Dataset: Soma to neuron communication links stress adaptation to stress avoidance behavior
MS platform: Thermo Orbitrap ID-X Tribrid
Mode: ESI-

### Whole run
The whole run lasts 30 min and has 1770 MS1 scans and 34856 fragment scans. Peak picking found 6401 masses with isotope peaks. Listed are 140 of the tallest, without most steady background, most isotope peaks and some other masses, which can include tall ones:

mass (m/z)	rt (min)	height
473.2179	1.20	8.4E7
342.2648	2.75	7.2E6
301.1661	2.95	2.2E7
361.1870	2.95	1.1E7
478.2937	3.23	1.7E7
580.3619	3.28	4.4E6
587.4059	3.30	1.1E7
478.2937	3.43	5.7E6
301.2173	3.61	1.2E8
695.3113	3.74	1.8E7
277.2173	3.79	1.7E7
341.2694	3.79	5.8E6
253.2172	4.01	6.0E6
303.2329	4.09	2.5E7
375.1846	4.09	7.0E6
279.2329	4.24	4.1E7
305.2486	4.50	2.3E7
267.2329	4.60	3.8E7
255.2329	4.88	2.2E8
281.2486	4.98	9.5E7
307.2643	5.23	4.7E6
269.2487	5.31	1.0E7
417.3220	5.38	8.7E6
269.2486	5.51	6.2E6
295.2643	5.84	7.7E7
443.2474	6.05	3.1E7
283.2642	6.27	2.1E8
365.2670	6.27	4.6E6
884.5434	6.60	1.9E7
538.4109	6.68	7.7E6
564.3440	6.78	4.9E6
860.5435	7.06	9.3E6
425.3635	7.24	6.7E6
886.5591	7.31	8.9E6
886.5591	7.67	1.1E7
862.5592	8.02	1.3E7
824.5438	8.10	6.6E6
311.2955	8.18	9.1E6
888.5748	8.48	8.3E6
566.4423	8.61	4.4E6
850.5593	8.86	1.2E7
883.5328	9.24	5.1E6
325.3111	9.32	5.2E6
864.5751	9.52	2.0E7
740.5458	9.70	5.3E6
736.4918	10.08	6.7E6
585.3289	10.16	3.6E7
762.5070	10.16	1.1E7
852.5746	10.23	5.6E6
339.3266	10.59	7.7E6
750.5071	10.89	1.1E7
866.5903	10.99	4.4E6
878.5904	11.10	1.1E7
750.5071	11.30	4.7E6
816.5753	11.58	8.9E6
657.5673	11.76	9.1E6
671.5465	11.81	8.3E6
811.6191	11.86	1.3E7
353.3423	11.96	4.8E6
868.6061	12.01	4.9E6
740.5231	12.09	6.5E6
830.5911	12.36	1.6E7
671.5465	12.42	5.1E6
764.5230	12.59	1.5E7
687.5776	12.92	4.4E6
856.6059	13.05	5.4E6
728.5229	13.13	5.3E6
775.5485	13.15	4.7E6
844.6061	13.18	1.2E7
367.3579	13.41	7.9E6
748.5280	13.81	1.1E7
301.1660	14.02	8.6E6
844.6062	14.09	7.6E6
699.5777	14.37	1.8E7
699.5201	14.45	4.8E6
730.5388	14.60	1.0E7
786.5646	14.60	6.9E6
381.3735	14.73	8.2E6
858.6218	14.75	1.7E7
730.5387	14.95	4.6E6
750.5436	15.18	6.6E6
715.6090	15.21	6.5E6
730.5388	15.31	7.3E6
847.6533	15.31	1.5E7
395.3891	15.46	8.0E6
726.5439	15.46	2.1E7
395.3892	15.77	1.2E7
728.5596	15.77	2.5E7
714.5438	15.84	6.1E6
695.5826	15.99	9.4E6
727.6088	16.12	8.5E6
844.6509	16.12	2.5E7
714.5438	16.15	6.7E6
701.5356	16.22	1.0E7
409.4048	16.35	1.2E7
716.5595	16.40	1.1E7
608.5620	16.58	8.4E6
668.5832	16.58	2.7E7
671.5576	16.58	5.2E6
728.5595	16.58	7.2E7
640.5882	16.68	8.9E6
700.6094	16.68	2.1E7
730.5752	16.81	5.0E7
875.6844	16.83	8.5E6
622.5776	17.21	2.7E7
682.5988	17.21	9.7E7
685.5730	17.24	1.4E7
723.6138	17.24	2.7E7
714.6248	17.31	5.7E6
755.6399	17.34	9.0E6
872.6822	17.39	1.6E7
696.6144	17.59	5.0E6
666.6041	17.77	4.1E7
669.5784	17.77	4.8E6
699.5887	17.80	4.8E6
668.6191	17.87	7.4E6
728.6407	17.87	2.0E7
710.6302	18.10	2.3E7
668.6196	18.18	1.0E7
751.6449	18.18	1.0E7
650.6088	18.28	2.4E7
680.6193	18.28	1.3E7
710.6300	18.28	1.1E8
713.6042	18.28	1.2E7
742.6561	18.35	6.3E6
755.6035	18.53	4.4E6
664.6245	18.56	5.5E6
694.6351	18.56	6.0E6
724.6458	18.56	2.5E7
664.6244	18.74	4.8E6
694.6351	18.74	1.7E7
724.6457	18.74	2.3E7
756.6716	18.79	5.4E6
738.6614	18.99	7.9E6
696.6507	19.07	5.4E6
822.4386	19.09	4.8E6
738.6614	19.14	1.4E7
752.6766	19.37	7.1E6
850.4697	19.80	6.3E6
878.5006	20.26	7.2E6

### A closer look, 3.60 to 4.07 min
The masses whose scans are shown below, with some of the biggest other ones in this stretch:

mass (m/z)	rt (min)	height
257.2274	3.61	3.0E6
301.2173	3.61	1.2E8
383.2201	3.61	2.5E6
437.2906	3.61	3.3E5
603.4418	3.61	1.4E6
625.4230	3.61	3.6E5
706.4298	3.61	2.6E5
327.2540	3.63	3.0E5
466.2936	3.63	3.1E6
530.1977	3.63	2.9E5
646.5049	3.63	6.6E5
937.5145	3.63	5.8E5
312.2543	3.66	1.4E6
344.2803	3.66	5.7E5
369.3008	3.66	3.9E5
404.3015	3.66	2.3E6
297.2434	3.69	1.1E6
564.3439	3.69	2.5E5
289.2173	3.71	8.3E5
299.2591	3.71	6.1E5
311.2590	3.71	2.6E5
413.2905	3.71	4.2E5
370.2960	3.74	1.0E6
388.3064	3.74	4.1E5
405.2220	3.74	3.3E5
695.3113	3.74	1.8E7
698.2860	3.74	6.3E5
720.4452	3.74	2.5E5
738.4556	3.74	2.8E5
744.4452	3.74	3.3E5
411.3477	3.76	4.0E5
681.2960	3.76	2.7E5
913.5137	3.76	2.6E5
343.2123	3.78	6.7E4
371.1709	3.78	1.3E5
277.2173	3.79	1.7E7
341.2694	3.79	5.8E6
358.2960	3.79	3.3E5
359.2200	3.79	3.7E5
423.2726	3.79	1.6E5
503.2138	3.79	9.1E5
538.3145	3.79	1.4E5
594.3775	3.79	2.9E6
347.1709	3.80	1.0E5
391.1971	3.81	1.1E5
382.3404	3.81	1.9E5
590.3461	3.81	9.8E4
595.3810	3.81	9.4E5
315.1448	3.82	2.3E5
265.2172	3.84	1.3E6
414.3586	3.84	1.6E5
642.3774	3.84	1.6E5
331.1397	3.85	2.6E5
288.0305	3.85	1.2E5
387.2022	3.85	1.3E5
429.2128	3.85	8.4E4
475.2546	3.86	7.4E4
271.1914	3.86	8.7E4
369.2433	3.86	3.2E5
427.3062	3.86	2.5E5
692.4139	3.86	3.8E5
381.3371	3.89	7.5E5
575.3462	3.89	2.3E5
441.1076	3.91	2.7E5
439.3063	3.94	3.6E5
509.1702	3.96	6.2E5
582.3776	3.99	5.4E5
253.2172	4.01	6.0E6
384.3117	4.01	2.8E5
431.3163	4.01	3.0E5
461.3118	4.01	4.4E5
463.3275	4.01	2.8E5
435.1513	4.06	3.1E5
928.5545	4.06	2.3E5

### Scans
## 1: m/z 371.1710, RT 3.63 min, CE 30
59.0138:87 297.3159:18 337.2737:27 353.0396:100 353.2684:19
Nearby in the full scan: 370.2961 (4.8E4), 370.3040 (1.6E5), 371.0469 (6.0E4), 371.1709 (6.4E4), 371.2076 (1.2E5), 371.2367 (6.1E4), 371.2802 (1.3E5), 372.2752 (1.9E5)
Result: Ion formula probably C18H27O8-. This scan alone may not settle the call. Some main peaks are unassigned, so the spectrum may be mixed. The spectrum may be mixed.

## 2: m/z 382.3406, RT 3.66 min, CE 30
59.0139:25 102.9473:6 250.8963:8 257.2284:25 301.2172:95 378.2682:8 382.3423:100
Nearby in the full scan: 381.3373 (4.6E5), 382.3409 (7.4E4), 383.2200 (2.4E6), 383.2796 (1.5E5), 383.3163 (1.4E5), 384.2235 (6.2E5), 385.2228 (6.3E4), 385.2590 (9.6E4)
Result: Ion formula probably C24H45O3-. What was isolated is the M+1 isotope of that ion.

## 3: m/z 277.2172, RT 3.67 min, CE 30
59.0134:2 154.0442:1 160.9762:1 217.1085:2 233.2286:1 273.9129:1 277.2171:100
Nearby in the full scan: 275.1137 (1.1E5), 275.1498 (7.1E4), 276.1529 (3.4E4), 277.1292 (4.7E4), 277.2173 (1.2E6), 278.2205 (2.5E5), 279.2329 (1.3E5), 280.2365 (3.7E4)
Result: Ion formula probably C18H29O2-.

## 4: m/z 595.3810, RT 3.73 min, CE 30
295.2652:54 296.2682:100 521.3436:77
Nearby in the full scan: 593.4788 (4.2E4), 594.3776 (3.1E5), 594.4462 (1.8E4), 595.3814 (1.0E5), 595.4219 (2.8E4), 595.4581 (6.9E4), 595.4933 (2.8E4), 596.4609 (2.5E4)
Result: Ion formula C29H57NO9P-; adduct and structure open. What was isolated is the M+1 isotope of that ion. The spectrum may be mixed.

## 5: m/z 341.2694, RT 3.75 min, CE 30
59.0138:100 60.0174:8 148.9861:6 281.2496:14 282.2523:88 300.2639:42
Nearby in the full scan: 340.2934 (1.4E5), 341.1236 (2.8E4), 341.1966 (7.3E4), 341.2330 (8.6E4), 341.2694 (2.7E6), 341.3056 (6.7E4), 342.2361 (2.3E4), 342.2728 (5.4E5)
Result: Ion formula C20H37O4-; adduct and structure open. Some main peaks are unassigned, so the spectrum may be mixed.

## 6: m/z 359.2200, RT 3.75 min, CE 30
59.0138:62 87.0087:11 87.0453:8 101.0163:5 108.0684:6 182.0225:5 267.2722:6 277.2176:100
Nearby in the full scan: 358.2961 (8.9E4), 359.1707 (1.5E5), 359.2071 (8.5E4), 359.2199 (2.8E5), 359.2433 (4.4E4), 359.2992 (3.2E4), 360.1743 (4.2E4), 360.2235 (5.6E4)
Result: Ion formula probably C20H32NaO4-. This ion alone may not settle the call. The spectrum may be mixed.
Fragment ions:
  m/z 277.2176 C18H29O2- loss of C2H3NaO2
  m/z 87.0453 C4H7O2-
  m/z 87.0087 C3H3O3-
  m/z 59.0138 C2H3O2-

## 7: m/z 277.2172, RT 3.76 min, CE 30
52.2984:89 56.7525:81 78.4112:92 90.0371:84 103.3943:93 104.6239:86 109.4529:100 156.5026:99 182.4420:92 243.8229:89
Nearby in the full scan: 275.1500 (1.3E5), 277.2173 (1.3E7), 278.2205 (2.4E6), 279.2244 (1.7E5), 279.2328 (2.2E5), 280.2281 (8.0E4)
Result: Ion formula C18H29O2-; adduct and structure open. This scan alone may not settle the call. Some main peaks are unassigned, so the spectrum may be mixed.

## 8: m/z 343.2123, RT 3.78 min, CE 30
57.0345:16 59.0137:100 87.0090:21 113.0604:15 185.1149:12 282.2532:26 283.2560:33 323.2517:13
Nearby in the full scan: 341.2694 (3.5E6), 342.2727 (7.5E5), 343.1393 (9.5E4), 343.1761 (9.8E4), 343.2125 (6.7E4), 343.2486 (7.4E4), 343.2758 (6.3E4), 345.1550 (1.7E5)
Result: Ion formula probably C18H31O6-. The spectrum may be mixed.
Fragment ions:
  m/z 113.0604 C6H9O2-
  m/z 87.0090 C3H3O3-
  m/z 59.0137 C2H3O2-
  m/z 57.0345 C3H5O-

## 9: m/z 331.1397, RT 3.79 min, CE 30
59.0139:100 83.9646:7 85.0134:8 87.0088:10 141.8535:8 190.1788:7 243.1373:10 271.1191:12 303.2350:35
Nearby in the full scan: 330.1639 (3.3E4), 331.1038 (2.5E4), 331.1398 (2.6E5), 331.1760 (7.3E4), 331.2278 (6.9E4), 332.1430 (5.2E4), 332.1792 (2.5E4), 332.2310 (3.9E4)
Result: Ion formula C15H23O8-; adduct and structure open. This scan alone may not settle the call.
Fragment ions:
  m/z 271.1191 C13H19O6- loss of C2H4O2
  m/z 87.0088 C3H3O3-
  m/z 59.0139 C2H3O2-

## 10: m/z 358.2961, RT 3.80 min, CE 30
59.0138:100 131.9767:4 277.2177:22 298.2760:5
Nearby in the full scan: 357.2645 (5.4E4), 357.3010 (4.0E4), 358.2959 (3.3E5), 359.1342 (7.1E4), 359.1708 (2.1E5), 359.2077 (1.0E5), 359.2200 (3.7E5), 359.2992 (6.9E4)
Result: Ion formula C20H40NO4-; adduct and structure open.
Fragment ions:
  m/z 298.2760 C18H36NO2- loss of C2H4O2
  m/z 277.2177 C18H29O2-
  m/z 59.0138 C2H3O2-

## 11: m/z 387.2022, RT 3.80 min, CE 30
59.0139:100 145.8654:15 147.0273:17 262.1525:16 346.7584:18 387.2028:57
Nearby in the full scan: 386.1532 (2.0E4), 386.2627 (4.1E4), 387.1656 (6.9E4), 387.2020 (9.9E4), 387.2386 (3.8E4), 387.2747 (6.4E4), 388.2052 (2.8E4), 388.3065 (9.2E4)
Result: Ion formula probably C19H31O8-. The spectrum may be mixed.
Fragment ions:
  m/z 387.2028 precursor
  m/z 59.0139 C2H3O2-

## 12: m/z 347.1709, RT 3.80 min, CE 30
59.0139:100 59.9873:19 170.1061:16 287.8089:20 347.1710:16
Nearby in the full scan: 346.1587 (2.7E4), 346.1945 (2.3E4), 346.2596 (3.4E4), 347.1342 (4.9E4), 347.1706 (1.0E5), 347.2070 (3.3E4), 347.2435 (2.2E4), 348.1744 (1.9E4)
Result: Ion formula probably C16H27O8-. The spectrum may be mixed.
Fragment ions:
  m/z 347.1710 precursor
  m/z 59.0139 C2H3O2-

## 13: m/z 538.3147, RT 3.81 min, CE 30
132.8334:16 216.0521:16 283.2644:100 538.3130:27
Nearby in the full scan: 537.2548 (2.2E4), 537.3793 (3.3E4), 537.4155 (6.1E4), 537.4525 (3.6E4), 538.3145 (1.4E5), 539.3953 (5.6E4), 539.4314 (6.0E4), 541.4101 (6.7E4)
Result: Ion formula probably C25H49NO9P-.
Fragment ions:
  m/z 538.3130 precursor
  m/z 283.2644 C18H35O2-
  m/z 216.0521 C8H10NO6-

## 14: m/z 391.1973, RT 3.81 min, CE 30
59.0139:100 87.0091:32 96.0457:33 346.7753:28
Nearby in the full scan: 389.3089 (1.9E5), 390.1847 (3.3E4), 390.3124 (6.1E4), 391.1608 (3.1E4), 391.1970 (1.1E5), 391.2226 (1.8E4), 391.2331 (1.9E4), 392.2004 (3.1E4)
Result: Ion formula probably C18H31O9-.
Fragment ions:
  m/z 87.0091 C3H3O3-
  m/z 59.0139 C2H3O2-

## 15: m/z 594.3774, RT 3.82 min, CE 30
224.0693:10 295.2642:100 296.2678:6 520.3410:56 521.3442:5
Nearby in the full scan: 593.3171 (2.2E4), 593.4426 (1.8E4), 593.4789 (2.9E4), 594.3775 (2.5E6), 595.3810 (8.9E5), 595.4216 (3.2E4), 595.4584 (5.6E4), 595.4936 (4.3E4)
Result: A weak lead: LPC 19:1, C27H54NO7P, [M+CH3COO]-.
Fragment ions:
  m/z 520.3410 C26H51NO7P- loss of C3H6O2
  m/z 295.2642 C19H35O2-
  m/z 224.0693 C7H15NO5P-

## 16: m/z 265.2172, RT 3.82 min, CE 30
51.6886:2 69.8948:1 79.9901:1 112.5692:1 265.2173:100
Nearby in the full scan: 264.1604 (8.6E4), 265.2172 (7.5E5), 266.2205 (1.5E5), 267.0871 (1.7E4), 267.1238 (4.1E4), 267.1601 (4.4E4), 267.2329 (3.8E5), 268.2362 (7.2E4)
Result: Ion formula C17H29O2-; adduct and structure open. This scan alone may not settle the call.

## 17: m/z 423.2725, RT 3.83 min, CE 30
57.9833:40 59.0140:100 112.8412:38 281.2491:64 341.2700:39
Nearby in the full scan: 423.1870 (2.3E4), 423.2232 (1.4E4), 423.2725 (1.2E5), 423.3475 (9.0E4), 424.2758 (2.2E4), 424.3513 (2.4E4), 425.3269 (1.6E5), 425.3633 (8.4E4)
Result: Ion formula C22H40NaO6-; adduct and structure open. This ion alone may not settle the call.
Fragment ions:
  m/z 341.2700 C20H37O4- loss of C2H3NaO2
  m/z 281.2491 C18H33O2- loss of C4H7NaO4
  m/z 59.0140 C2H3O2-

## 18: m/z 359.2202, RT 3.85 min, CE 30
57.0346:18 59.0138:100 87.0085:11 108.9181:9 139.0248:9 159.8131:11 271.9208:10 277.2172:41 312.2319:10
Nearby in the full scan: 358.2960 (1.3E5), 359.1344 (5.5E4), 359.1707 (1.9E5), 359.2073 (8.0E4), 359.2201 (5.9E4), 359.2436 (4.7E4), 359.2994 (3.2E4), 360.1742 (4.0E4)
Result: Ion formula probably C20H32NaO4-. This ion alone may not settle the call. The spectrum may be mixed.
Fragment ions:
  m/z 277.2172 C18H29O2- loss of C2H3NaO2
  m/z 87.0085 C3H3O3-
  m/z 59.0138 C2H3O2-
  m/z 57.0346 C3H5O-

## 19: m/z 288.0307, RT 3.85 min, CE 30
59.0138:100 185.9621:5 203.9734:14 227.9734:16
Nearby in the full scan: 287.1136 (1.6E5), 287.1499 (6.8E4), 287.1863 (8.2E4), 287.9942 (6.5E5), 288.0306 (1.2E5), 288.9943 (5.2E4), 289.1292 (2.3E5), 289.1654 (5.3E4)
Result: Ranked ion formulas (unconfirmed): C11H12Cl2N3O2- 0.36. The spectrum may be mixed.

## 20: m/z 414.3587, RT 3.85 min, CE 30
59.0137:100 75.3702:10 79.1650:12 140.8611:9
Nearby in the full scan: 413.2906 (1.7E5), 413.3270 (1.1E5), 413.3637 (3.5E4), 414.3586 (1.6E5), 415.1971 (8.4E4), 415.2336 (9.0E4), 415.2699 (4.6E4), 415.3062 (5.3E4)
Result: Ion formula C24H48NO4-; adduct and structure open. This scan alone may not settle the call.
Fragment ions:
  m/z 59.0137 C2H3O2-

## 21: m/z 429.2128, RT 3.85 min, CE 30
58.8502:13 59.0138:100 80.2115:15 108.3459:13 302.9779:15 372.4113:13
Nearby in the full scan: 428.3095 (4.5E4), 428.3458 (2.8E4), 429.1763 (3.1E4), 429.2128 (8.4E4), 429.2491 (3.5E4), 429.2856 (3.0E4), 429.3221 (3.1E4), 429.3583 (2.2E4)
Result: Ion formula probably C21H33O9-. This scan alone may not settle the call. The spectrum may be mixed.
Fragment ions:
  m/z 59.0138 C2H3O2-

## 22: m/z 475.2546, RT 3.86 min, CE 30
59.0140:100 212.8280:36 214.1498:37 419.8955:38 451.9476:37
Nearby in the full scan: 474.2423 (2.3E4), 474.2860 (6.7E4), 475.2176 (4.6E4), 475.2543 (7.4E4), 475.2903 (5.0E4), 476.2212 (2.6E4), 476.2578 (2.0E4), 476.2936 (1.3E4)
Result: Ion formula probably C23H39O10-. This ion alone may not settle the call. The spectrum may be mixed.

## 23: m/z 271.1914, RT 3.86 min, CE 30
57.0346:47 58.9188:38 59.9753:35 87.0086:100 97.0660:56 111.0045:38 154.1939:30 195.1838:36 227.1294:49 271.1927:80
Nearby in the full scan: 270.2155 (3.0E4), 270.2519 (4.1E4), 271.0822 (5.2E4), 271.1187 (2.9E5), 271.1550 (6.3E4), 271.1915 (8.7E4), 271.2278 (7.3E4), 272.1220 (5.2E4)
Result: Ion formula probably C15H27O4-. The spectrum may be mixed.
Fragment ions:
  m/z 271.1927 precursor
  m/z 227.1294 C12H19O4- loss of C3H8
  m/z 97.0660 C6H9O- loss of C9H18O3
  m/z 87.0086 C3H3O3- loss of C12H24O
  m/z 57.0346 C3H5O-

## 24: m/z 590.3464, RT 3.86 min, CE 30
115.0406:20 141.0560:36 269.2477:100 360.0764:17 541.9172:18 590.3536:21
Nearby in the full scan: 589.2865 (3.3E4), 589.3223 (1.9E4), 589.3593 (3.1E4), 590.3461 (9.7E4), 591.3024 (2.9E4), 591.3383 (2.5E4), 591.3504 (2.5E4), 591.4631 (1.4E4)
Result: Unassigned.

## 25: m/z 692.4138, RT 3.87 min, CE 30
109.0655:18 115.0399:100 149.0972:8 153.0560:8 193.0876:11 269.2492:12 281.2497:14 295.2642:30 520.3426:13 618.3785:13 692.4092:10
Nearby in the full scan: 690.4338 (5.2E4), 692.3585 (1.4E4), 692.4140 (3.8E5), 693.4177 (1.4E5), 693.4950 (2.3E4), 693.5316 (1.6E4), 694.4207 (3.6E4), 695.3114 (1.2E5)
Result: No confident match or formula.

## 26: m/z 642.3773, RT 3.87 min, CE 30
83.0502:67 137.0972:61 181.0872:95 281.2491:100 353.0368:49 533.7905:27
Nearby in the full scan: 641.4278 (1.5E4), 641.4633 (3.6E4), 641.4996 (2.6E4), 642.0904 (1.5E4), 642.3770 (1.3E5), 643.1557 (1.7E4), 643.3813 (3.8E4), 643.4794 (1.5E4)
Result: Ion C33H57NO9P-; neutral C33H58NO9P, RDBE 6; structure open.
Fragment ions:
  m/z 281.2491 C18H33O2-
  m/z 181.0872 C10H13O3-
  m/z 137.0972 C9H13O-
  m/z 83.0502 C5H7O-

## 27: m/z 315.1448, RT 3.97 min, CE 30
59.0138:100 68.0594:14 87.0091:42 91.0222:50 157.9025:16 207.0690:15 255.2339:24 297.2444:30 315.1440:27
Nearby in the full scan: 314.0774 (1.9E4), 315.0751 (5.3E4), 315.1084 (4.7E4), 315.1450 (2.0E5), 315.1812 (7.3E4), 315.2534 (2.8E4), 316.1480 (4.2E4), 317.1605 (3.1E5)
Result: Ion formula probably C15H23O7-. This scan alone may not settle the call.

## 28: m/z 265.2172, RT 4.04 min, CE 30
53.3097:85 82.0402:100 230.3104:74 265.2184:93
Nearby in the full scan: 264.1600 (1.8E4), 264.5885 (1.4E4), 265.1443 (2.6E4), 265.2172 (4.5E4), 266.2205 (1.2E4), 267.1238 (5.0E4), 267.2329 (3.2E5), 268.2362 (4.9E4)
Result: Ion formula C17H29O2-; adduct and structure open. This scan alone may not settle the call. Some main peaks are unassigned, so the spectrum may be mixed.

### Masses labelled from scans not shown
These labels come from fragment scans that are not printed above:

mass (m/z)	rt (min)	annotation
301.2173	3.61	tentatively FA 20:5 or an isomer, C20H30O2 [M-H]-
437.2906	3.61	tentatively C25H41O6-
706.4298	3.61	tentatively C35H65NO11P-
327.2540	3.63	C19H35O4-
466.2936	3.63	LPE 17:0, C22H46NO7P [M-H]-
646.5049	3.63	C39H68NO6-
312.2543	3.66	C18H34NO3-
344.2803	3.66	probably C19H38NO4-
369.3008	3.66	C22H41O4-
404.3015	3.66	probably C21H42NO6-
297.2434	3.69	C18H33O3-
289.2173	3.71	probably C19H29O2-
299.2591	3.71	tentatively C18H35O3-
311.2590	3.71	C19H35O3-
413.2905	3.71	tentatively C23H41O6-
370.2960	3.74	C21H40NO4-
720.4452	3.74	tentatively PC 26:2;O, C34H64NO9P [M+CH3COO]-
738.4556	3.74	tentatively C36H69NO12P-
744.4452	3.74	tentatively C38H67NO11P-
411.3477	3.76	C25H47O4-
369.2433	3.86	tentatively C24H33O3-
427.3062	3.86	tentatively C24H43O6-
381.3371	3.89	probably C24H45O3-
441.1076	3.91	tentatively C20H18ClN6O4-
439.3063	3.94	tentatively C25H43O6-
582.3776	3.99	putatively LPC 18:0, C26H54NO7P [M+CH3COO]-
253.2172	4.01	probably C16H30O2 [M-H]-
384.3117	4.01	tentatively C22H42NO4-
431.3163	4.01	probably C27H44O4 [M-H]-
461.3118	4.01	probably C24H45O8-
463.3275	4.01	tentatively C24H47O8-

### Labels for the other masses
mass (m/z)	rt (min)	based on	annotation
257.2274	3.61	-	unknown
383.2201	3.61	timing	probably [M-H+CH3COONa]- of the molecule that gives 301.2173 (tentatively FA 20:5 or an isomer)
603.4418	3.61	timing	probably [2M-H]- of the molecule that gives 301.2173 (tentatively FA 20:5 or an isomer)
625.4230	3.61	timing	probably [2M+Na-2H]- of the molecule that gives 301.2173 (tentatively FA 20:5 or an isomer)
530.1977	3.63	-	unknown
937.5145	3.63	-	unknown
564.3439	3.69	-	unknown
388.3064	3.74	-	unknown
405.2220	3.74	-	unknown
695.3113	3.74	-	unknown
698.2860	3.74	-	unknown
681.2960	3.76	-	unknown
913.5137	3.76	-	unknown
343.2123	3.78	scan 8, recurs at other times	tentatively C18H31O6- (the spectrum may be mixed) (perhaps background, or a peak's tail)
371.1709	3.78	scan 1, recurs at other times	tentatively C18H27O8- (the spectrum may be mixed) (perhaps background, or a peak's tail)
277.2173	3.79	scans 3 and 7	tentatively C18H29O2-
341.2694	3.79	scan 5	probably C20H37O4- (the spectrum may be mixed)
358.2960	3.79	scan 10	C20H40NO4-
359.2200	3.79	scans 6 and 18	tentatively C20H32NaO4- (the spectrum may be mixed)
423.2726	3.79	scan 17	probably C22H40NaO6-
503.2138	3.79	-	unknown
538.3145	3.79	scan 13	tentatively C25H49NO9P-
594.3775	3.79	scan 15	tentatively LPC 19:1, C27H54NO7P [M+CH3COO]-
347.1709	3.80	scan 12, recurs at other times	tentatively C16H27O8- (the spectrum may be mixed) (perhaps background, or a peak's tail)
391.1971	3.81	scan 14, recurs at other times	tentatively C18H31O9- (perhaps background, or a peak's tail)
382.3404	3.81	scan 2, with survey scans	probably an isotope peak of 381.3371
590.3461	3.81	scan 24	unknown
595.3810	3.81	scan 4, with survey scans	probably an isotope peak of 594.3775
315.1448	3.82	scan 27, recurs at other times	tentatively C15H23O7- (perhaps background, or a peak's tail)
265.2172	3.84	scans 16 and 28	probably C17H29O2-
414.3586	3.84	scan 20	probably C24H48NO4-
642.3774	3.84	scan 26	C33H57NO9P-
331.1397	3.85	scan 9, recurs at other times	probably C15H23O8- (perhaps background, or a peak's tail)
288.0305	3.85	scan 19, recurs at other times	unknown (perhaps background, or a peak's tail)
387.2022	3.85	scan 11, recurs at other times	tentatively C19H31O8- (the spectrum may be mixed) (perhaps background, or a peak's tail)
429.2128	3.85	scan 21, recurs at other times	tentatively C21H33O9- (the spectrum may be mixed) (perhaps background, or a peak's tail)
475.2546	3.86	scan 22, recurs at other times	tentatively C23H39O10- (the spectrum may be mixed) (perhaps background, or a peak's tail)
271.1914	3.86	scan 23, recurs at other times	tentatively C15H27O4- (the spectrum may be mixed) (perhaps background, or a peak's tail)
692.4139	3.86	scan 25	unknown
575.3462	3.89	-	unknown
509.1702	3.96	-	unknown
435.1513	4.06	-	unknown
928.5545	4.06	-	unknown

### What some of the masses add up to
- At 3.61 min, 4 masses probably come from one molecule, tentatively FA 20:5 or an isomer (C20H30O2): 301.2173 [M-H]-, 383.2201 [M-H+CH3COONa]-, 603.4418 [2M-H]- and 625.4230 [2M+Na-2H]-.